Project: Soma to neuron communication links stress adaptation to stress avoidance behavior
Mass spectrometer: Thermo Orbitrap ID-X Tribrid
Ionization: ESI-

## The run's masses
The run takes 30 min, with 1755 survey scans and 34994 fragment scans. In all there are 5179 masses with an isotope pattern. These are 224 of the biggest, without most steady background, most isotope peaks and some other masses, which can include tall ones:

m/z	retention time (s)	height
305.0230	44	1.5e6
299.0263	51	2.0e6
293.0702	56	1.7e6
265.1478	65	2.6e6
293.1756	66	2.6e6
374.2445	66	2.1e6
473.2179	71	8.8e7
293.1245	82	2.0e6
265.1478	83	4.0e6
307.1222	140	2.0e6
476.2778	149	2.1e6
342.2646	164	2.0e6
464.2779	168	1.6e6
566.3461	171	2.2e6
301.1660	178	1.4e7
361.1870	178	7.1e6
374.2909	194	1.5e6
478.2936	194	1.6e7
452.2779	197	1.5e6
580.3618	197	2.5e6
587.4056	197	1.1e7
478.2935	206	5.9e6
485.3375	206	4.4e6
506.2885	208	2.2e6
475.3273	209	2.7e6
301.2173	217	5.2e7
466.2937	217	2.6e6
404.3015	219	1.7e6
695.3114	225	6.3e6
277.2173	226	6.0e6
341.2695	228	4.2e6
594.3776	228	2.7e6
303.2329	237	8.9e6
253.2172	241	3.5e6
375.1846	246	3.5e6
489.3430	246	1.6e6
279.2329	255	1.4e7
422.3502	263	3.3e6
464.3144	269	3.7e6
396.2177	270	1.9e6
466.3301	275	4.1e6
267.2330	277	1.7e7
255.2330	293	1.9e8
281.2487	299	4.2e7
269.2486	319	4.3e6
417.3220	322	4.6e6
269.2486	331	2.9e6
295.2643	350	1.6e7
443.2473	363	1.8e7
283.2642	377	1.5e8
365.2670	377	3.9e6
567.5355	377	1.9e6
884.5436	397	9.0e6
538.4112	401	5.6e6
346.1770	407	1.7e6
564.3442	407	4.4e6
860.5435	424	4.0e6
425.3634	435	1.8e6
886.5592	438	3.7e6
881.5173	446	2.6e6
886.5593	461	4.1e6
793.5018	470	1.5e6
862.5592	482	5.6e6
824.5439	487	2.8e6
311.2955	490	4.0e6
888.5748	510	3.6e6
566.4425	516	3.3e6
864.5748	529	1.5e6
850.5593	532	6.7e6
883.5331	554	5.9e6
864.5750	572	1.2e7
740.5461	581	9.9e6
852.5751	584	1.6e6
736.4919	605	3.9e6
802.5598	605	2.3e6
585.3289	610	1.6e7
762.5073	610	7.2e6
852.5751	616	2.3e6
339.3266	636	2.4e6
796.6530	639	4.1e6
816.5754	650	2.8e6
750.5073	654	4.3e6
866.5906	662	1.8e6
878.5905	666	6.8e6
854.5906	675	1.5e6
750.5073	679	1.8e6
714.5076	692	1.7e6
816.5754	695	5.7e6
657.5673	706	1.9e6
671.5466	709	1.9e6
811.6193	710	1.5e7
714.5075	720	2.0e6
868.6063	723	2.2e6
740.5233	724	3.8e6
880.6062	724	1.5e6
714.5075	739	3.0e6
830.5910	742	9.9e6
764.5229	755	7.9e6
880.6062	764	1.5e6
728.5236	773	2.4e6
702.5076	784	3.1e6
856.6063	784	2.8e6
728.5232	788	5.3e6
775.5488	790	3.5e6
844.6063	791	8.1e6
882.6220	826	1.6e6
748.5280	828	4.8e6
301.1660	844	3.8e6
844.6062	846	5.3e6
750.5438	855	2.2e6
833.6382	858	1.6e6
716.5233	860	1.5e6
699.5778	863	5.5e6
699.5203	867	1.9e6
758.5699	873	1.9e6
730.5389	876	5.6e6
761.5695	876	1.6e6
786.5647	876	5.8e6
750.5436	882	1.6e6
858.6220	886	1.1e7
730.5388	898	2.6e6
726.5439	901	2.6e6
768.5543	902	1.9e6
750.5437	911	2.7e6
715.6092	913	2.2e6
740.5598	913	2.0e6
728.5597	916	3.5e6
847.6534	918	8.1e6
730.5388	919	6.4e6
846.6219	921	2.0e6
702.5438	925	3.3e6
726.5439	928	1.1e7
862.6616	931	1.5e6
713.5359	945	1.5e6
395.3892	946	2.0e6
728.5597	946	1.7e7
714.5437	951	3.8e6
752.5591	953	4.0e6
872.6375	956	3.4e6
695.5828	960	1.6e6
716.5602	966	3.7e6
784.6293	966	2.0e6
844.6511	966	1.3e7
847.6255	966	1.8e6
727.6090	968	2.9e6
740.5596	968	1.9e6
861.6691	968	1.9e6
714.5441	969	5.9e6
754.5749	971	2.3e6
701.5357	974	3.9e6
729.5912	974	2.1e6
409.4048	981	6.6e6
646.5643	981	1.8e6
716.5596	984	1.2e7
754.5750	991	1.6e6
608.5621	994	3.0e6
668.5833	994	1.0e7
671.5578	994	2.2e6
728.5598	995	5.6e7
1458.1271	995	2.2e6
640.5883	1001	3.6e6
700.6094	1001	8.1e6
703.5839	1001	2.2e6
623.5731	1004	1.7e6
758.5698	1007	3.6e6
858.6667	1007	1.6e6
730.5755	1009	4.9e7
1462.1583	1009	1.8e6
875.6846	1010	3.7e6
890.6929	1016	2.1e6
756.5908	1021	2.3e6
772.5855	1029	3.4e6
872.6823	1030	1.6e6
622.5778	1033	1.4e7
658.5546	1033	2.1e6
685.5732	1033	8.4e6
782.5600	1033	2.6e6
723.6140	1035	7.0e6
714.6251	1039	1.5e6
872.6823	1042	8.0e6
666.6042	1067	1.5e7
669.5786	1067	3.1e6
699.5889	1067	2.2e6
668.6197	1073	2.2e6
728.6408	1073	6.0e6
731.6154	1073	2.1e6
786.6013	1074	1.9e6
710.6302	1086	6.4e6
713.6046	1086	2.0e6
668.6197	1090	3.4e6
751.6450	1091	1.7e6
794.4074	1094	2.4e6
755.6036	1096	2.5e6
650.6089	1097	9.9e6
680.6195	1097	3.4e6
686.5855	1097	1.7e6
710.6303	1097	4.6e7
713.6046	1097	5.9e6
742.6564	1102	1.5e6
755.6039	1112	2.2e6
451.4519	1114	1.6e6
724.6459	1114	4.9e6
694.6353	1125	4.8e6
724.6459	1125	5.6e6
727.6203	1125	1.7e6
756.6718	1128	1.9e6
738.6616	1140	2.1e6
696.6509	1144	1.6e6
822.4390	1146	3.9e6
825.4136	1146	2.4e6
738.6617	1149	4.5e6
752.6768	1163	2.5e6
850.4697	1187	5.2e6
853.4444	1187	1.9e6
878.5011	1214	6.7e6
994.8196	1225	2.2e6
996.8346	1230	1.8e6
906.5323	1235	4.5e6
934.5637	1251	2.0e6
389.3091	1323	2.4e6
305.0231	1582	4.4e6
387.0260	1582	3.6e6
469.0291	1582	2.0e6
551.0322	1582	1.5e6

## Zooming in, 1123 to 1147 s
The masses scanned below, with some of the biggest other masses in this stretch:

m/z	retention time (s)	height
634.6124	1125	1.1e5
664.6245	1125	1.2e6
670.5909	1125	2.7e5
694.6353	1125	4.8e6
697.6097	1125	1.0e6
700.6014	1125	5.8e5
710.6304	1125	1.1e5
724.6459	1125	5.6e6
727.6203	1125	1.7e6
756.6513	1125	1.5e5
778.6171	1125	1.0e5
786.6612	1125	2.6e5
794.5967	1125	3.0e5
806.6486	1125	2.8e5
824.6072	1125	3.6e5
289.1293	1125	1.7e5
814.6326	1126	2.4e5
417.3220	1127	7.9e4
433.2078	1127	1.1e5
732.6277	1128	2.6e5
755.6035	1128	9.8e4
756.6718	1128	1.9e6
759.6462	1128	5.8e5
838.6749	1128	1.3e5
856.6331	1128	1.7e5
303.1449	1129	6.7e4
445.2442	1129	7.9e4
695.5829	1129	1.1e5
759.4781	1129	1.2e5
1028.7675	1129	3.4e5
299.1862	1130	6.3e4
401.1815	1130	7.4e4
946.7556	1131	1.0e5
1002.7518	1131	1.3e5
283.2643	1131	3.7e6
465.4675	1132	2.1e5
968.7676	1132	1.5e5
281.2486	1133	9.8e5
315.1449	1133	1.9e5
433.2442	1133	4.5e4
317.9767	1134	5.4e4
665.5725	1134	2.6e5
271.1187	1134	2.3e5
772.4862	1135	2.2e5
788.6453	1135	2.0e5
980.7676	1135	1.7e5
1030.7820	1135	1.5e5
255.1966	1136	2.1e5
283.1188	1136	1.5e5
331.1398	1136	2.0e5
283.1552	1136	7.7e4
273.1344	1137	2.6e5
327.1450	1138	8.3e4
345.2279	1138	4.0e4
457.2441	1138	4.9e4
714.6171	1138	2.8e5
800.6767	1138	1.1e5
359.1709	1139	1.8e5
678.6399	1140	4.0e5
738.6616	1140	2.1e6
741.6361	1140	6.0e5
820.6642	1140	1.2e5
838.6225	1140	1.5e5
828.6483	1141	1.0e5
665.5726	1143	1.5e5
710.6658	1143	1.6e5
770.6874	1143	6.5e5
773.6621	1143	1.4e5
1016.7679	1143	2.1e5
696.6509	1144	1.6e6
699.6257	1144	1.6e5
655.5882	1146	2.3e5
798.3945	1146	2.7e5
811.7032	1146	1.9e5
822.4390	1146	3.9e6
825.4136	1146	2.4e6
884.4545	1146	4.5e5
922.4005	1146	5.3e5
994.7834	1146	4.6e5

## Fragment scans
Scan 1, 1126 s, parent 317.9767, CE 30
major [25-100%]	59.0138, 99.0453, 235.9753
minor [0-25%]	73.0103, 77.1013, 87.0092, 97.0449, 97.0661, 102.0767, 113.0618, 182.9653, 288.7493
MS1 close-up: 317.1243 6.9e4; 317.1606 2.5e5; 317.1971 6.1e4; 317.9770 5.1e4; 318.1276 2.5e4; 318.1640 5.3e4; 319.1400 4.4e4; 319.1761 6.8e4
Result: No formula scored well. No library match. The spectrum may be mixed.

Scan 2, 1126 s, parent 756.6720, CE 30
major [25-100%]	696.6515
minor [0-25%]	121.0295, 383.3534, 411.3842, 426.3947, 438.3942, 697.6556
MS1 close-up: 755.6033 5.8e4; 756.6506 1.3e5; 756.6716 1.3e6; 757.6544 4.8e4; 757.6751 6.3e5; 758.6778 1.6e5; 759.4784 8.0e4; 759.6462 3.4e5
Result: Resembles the [M+CH3COO]- spectrum of Cer 42:0;O4 (m/z 742.6566); the precursor differs by +CH2. Formula C43H87NO5, [M+CH3COO]-. Most simply one more CH2 (methylated form or homolog), position undetermined. Treat the relationship as a lead only.
Peak formulas, by exact mass:
383.3534 = C24H47O3-
426.3947 = C26H52NO3-
438.3942 = C27H52NO3-
696.6515 = C43H86NO5-

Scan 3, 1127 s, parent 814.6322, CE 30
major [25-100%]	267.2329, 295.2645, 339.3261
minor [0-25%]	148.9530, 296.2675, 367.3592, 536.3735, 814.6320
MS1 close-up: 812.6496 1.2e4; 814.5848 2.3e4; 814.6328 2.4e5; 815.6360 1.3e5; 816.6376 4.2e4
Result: phosphatidylethanolamine; PE 19:1_22:0; C46H90NO8P; [M-H]-.
Peak formulas, by exact mass:
267.2329 = C17H31O2-
295.2645 = C19H35O2-
339.3261 = C22H43O2-
367.3592 = C24H47O2-
536.3735 = C27H55NO7P-
814.6320 = precursor

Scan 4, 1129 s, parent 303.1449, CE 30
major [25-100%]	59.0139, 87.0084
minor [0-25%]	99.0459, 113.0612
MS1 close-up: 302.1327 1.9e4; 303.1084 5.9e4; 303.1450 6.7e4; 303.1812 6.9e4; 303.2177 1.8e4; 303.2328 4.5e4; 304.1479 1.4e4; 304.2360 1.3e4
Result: Tentative composition C14H23O7-. Confidence 0.57. The spectrum may be mixed.
Peak formulas, by exact mass:
59.0139 = C2H3O2-
87.0084 = C3H3O3-
99.0459 = C5H7O2-
113.0612 = C6H9O2-

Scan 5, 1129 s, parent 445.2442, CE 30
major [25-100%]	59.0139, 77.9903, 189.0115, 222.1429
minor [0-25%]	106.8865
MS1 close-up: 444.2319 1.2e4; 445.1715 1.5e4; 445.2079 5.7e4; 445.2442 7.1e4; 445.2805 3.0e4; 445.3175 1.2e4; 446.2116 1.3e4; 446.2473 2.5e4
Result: Tentative composition C22H37O9-. A better scan would help confirm this. The spectrum may be mixed.

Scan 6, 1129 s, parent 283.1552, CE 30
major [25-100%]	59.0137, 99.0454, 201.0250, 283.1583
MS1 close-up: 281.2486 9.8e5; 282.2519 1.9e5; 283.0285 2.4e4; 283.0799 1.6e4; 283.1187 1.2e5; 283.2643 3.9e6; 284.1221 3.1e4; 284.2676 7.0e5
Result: Tentative composition C15H23O5-. Another ion of the same compound would help confirm this. Confidence 0.85. The spectrum may be mixed.
Peak formulas, by exact mass:
59.0137 = C2H3O2-
99.0454 = C5H7O2-
283.1583 = precursor

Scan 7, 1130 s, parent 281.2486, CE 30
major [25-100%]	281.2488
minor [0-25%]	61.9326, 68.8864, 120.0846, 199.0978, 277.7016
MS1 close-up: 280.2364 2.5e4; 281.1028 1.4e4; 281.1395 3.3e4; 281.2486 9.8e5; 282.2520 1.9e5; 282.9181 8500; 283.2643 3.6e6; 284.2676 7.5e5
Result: Ion formula C18H33O2-; adduct and structure open. May be an in-source fragment.

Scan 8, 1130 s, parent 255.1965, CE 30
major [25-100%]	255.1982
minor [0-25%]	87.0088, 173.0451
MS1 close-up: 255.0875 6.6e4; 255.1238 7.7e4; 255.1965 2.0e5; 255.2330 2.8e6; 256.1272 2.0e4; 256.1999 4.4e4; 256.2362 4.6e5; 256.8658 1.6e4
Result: Tentative composition C15H27O3-. The spectrum may be mixed.

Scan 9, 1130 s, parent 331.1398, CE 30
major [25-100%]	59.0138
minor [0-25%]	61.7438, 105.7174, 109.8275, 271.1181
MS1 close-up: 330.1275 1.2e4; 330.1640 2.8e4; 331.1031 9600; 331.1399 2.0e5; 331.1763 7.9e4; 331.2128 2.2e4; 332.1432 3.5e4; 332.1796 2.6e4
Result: Ion formula C15H23O8-; adduct and structure open. Confidence 0.98.
Peak formulas, by exact mass:
59.0138 = C2H3O2-
271.1181 = C13H19O6-

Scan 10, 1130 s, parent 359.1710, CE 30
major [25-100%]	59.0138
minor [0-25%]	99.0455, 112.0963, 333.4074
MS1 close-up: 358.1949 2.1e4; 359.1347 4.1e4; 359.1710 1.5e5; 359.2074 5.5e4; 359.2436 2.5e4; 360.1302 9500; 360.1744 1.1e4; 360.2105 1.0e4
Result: Tentative composition C17H27O8-. Confidence 0.83.
Peak formulas, by exact mass:
59.0138 = C2H3O2-
99.0455 = C5H7O2-

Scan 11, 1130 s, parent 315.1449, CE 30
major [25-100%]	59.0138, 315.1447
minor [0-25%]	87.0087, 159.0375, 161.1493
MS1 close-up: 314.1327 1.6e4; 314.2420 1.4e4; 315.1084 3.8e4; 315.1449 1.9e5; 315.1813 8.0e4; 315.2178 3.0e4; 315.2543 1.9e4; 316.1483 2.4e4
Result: Ion formula C15H23O7-; adduct and structure open. A better scan would help confirm this. Confidence 0.93.
Peak formulas, by exact mass:
59.0138 = C2H3O2-
87.0087 = C3H3O3-
315.1447 = precursor

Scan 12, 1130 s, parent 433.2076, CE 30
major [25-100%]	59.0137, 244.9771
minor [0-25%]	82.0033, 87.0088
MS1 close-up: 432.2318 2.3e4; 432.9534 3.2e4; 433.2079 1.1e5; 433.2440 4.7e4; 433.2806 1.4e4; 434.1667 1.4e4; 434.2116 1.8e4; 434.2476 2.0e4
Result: Tentative composition C20H33O10-. A better scan would help confirm this. Confidence 0.83.
Peak formulas, by exact mass:
59.0137 = C2H3O2-
87.0088 = C3H3O3-

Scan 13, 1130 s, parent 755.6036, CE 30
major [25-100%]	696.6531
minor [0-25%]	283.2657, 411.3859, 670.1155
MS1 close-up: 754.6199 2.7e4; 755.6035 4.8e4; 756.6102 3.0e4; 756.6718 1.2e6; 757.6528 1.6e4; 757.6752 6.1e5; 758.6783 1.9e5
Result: Tentative composition C44H83O9-. A better scan would help confirm this. Some main peaks are unassigned, so the spectrum may be mixed.

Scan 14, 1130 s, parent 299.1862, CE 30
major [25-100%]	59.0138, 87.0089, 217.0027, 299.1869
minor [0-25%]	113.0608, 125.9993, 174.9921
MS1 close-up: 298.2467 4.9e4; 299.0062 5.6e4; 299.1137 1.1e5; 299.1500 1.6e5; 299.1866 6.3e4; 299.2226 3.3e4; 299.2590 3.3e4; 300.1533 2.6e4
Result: Tentative composition C16H27O5-. A better scan would help confirm this. Confidence 0.71. The spectrum may be mixed.
Peak formulas, by exact mass:
59.0138 = C2H3O2-
87.0089 = C3H3O3-
113.0608 = C6H9O2-
299.1869 = precursor

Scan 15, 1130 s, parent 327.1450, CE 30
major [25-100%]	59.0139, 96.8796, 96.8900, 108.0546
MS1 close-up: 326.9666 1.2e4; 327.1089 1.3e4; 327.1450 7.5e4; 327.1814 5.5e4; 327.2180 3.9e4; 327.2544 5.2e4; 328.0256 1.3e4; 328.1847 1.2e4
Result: Tentative composition C16H23O7-. A better scan would help confirm this. The spectrum may be mixed.

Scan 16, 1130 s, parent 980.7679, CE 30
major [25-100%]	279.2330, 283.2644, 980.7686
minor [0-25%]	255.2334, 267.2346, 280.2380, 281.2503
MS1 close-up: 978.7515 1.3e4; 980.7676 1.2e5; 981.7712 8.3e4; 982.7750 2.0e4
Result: Ion C57H107NO9P-, likely [M-H]- of C57H108NO9P; structure open. Confidence 0.82. Likely class: Glycerophospholipids.
Candidates for C57H108NO9P [M-H]-, with the chance of each:
CCCCCC=CCC=CCCCCCCCC(=O)OCC(COP(=O)(O)OCCNC(=O)CCCCCCCCCCCCCCC)OC(=O)CCCCCCCCCCCCCCCCC: 0.15
none of these: 0.85
Peak formulas, by exact mass:
255.2334 = C16H31O2-
279.2330 = C18H31O2-
283.2644 = C18H35O2-
980.7686 = precursor

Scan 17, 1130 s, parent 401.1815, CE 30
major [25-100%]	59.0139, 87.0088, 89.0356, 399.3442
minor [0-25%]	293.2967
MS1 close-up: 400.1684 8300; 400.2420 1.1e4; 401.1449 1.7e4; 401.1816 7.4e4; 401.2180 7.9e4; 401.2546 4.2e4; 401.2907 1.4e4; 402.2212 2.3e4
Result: Tentative composition C19H29O9-. A better scan would help confirm this. Confidence 0.83. The spectrum may be mixed.
Peak formulas, by exact mass:
59.0139 = C2H3O2-
87.0088 = C3H3O3-

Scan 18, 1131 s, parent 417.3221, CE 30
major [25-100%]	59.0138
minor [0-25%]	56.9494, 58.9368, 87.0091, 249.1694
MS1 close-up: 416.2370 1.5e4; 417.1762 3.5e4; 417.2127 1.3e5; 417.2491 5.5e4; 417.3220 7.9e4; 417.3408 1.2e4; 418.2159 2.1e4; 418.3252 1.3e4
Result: Tentative composition C23H45O6-. Confidence 0.85. The spectrum may be mixed.
Peak formulas, by exact mass:
59.0138 = C2H3O2-
87.0091 = C3H3O3-

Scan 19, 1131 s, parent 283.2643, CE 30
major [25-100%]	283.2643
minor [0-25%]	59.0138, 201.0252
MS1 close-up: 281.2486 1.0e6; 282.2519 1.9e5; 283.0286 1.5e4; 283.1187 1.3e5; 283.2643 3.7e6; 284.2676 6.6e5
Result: Ion formula C18H35O2-; adduct and structure open. May be an in-source fragment.

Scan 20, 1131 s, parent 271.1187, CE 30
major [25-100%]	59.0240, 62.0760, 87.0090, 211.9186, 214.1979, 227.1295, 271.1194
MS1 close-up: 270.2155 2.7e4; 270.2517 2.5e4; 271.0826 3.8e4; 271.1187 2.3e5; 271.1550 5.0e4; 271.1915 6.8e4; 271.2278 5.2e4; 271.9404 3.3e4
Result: Tentative composition C13H19O6-. A better scan would help confirm this.

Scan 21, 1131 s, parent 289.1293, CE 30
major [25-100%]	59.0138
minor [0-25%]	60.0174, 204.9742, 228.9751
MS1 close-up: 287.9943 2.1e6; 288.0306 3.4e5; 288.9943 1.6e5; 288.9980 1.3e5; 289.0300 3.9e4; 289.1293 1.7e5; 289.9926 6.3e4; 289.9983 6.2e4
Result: Tentative composition C13H21O7-. A better scan would help confirm this. Confidence 0.79. The spectrum may be mixed.
Peak formulas, by exact mass:
59.0138 = C2H3O2-

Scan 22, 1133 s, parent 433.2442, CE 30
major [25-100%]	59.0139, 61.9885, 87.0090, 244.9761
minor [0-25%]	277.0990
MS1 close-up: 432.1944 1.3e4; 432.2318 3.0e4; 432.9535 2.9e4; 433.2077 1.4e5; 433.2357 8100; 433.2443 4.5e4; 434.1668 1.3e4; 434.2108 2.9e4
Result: Ion formula C21H37O9-; adduct and structure open. Another ion of the same compound would help confirm this. Confidence 0.96.
Peak formulas, by exact mass:
59.0139 = C2H3O2-
87.0090 = C3H3O3-

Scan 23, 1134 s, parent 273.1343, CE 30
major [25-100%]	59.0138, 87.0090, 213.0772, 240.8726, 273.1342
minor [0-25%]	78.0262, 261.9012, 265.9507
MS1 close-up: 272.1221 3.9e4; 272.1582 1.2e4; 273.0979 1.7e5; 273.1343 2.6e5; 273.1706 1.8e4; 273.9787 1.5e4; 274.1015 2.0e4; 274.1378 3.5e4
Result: Tentative composition C13H21O6-. Confidence 0.71.
Peak formulas, by exact mass:
59.0138 = C2H3O2-
87.0090 = C3H3O3-
213.0772 = C10H13O5-
273.1342 = precursor

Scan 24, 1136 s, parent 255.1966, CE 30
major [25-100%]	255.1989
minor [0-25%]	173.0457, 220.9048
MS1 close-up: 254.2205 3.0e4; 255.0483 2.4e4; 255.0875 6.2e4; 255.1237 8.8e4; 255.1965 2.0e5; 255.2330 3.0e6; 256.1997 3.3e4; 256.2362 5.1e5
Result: Tentative composition C15H27O3-. A better scan would help confirm this. The spectrum may be mixed.

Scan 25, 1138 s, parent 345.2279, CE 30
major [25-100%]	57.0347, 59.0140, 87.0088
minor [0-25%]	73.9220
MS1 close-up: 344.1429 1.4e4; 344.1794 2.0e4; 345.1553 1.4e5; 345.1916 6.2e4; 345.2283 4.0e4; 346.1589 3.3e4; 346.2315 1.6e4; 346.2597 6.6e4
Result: Tentative composition C18H33O6-. Confidence 0.85. The spectrum may be mixed.
Peak formulas, by exact mass:
57.0347 = C3H5O-
59.0140 = C2H3O2-
87.0088 = C3H3O3-

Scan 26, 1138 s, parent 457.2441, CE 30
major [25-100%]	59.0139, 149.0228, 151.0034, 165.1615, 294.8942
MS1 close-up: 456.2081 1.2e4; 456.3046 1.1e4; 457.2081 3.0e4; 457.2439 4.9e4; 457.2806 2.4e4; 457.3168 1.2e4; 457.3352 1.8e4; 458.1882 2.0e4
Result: Tentative composition C23H37O9-. Another ion of the same compound would help confirm this. Confidence 0.70. The spectrum may be mixed.
Peak formulas, by exact mass:
59.0139 = C2H3O2-

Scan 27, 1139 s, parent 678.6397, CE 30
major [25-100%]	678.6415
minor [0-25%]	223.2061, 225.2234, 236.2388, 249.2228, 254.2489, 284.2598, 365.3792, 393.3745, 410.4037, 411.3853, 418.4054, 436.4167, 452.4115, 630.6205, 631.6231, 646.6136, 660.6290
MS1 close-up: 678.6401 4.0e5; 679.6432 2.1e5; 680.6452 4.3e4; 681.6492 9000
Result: Ion formula C43H84NO4-; adduct and structure open. Confidence 1.00. Likely class: Sphingolipids.
Peak formulas, by exact mass:
223.2061 = C15H27O-
225.2234 = C15H29O-
236.2388 = C16H30N-
249.2228 = C17H29O-
254.2489 = C16H32NO-
284.2598 = C17H34NO2-
365.3792 = C25H49O-
393.3745 = C26H49O2-
411.3853 = C26H51O3-
418.4054 = C28H52NO-
436.4167 = C28H54NO2-
452.4115 = C28H54NO3-
630.6205 = C42H80NO2-
646.6136 = C42H80NO3-
660.6290 = C43H82NO3-
678.6415 = precursor

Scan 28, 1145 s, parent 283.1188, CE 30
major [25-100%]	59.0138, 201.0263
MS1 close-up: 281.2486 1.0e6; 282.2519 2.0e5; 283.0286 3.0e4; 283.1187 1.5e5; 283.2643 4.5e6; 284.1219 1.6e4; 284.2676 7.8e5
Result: Ion formula C14H19O6-; adduct and structure open. A better scan would help confirm this. The spectrum may be mixed.

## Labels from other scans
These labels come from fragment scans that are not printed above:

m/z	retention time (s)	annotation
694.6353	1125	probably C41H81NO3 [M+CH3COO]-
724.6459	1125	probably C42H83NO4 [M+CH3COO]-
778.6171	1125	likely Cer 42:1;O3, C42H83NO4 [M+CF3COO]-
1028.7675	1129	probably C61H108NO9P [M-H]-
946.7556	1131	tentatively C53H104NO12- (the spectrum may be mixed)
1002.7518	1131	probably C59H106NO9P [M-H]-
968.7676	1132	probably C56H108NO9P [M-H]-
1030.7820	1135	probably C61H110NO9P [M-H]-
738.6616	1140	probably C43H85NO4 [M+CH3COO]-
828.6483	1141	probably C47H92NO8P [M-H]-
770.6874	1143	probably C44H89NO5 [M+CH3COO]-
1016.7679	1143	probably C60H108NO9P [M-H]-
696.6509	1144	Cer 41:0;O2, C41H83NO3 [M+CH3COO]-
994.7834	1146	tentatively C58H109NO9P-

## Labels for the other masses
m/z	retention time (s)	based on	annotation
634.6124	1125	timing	probably [M-H]- of the molecule that gives 694.6353 (C41H81NO3)
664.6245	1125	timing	probably [M-H]- of the molecule that gives 778.6171 (likely Cer 42:1;O3)
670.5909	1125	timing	probably [M+Cl]- of the molecule that gives 694.6353 (C41H81NO3)
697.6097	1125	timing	probably [M+NO3]- of the molecule that gives 694.6353 (C41H81NO3)
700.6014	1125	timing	probably [M+Cl]- of the molecule that gives 778.6171 (likely Cer 42:1;O3)
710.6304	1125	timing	probably [M+HCOO]- of the molecule that gives 778.6171 (likely Cer 42:1;O3)
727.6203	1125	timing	probably [M+NO3]- of the molecule that gives 778.6171 (likely Cer 42:1;O3)
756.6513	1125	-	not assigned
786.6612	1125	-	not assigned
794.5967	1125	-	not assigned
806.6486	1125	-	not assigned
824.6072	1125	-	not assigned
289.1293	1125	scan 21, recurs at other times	tentatively C13H21O7- (the spectrum may be mixed) (perhaps background, or a peak's tail)
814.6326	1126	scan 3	PE 19:1_22:0, C46H90NO8P [M-H]-
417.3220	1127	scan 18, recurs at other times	tentatively C23H45O6- (the spectrum may be mixed) (perhaps background, or a peak's tail)
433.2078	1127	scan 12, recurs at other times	tentatively C20H33O10- (perhaps background, or a peak's tail)
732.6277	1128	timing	probably [M+Cl]- of the molecule that gives 756.6718 (C43H87NO5)
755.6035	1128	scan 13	tentatively C44H83O9- (the spectrum may be mixed)
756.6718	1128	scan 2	probably C43H87NO5 [M+CH3COO]-
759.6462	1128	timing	probably [M+NO3]- of the molecule that gives 756.6718 (C43H87NO5)
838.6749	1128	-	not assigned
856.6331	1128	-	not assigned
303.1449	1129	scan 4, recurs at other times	tentatively C14H23O7- (the spectrum may be mixed) (perhaps background, or a peak's tail)
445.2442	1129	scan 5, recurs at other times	tentatively C22H37O9- (the spectrum may be mixed) (perhaps background, or a peak's tail)
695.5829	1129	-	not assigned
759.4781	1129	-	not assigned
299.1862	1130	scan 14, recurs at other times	tentatively C16H27O5- (the spectrum may be mixed) (perhaps background, or a peak's tail)
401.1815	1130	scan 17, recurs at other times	tentatively C19H29O9- (the spectrum may be mixed) (perhaps background, or a peak's tail)
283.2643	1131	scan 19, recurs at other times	probably C18H35O2- (perhaps background, or a peak's tail)
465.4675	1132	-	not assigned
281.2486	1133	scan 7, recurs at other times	probably C18H33O2- (perhaps background, or a peak's tail)
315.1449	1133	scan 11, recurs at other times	probably C15H23O7- (perhaps background, or a peak's tail)
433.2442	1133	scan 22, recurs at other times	probably C21H37O9- (perhaps background, or a peak's tail)
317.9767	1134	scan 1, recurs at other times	not assigned (perhaps background, or a peak's tail)
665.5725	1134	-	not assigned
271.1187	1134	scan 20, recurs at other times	tentatively C13H19O6- (perhaps background, or a peak's tail)
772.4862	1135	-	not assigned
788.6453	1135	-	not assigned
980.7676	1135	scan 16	probably C57H108NO9P [M-H]-
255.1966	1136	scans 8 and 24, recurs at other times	tentatively C15H27O3- (the spectrum may be mixed) (perhaps background, or a peak's tail)
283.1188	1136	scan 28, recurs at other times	probably C14H19O6- (the spectrum may be mixed) (perhaps background, or a peak's tail)
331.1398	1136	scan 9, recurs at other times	C15H23O8- (perhaps background, or a peak's tail)
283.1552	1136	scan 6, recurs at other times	tentatively C15H23O5- (the spectrum may be mixed) (perhaps background, or a peak's tail)
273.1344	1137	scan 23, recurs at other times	tentatively C13H21O6- (perhaps background, or a peak's tail)
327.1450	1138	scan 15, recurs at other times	tentatively C16H23O7- (the spectrum may be mixed) (perhaps background, or a peak's tail)
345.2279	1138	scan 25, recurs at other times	tentatively C18H33O6- (the spectrum may be mixed) (perhaps background, or a peak's tail)
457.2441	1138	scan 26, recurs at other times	tentatively C23H37O9- (the spectrum may be mixed) (perhaps background, or a peak's tail)
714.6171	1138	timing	probably [M+Cl]- of the molecule that gives 738.6616 (C43H85NO4)
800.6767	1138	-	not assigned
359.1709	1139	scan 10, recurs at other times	tentatively C17H27O8- (perhaps background, or a peak's tail)
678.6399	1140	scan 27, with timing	probably [M-H]- of the molecule that gives 738.6616 (C43H85NO4)
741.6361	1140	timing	probably [M+NO3]- of the molecule that gives 738.6616 (C43H85NO4)
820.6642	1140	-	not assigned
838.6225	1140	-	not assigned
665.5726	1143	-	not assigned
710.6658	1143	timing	probably [M-H]- of the molecule that gives 770.6874 (C44H89NO5)
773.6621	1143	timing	probably [M+NO3]- of the molecule that gives 770.6874 (C44H89NO5)
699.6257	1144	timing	probably [M+NO3]- of the molecule that gives 696.6509 (Cer 41:0;O2)
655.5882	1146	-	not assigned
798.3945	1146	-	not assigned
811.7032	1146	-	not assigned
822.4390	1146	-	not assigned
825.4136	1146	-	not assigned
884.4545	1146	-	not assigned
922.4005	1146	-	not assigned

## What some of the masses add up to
- At 1125 s, 5 masses probably come from one molecule, likely Cer 42:1;O3 (C42H83NO4): 778.6171 [M+CF3COO]-, 664.6245 [M-H]-, 710.6304 [M+HCOO]-, 700.6014 [M+Cl]- and 727.6203 [M+NO3]-.
- At 1125 s, 4 masses probably come from one molecule, C41H81NO3: 694.6353 [M+CH3COO]-, 634.6124 [M-H]-, 670.5909 [M+Cl]- and 697.6097 [M+NO3]-.
- At 1128 s, 3 masses probably come from one molecule, C43H87NO5: 756.6718 [M+CH3COO]-, 732.6277 [M+Cl]- and 759.6462 [M+NO3]-.
- At 1140 s, 4 masses probably come from one molecule, C43H85NO4: 738.6616 [M+CH3COO]-, 678.6399 [M-H]-, 714.6171 [M+Cl]- and 741.6361 [M+NO3]-.
- At 1143 s, 3 masses probably come from one molecule, C44H89NO5: 770.6874 [M+CH3COO]-, 710.6658 [M-H]- and 773.6621 [M+NO3]-.
- At 1144 s, 2 masses probably come from one molecule, Cer 41:0;O2 (C41H83NO3): 696.6509 [M+CH3COO]- and 699.6257 [M+NO3]-.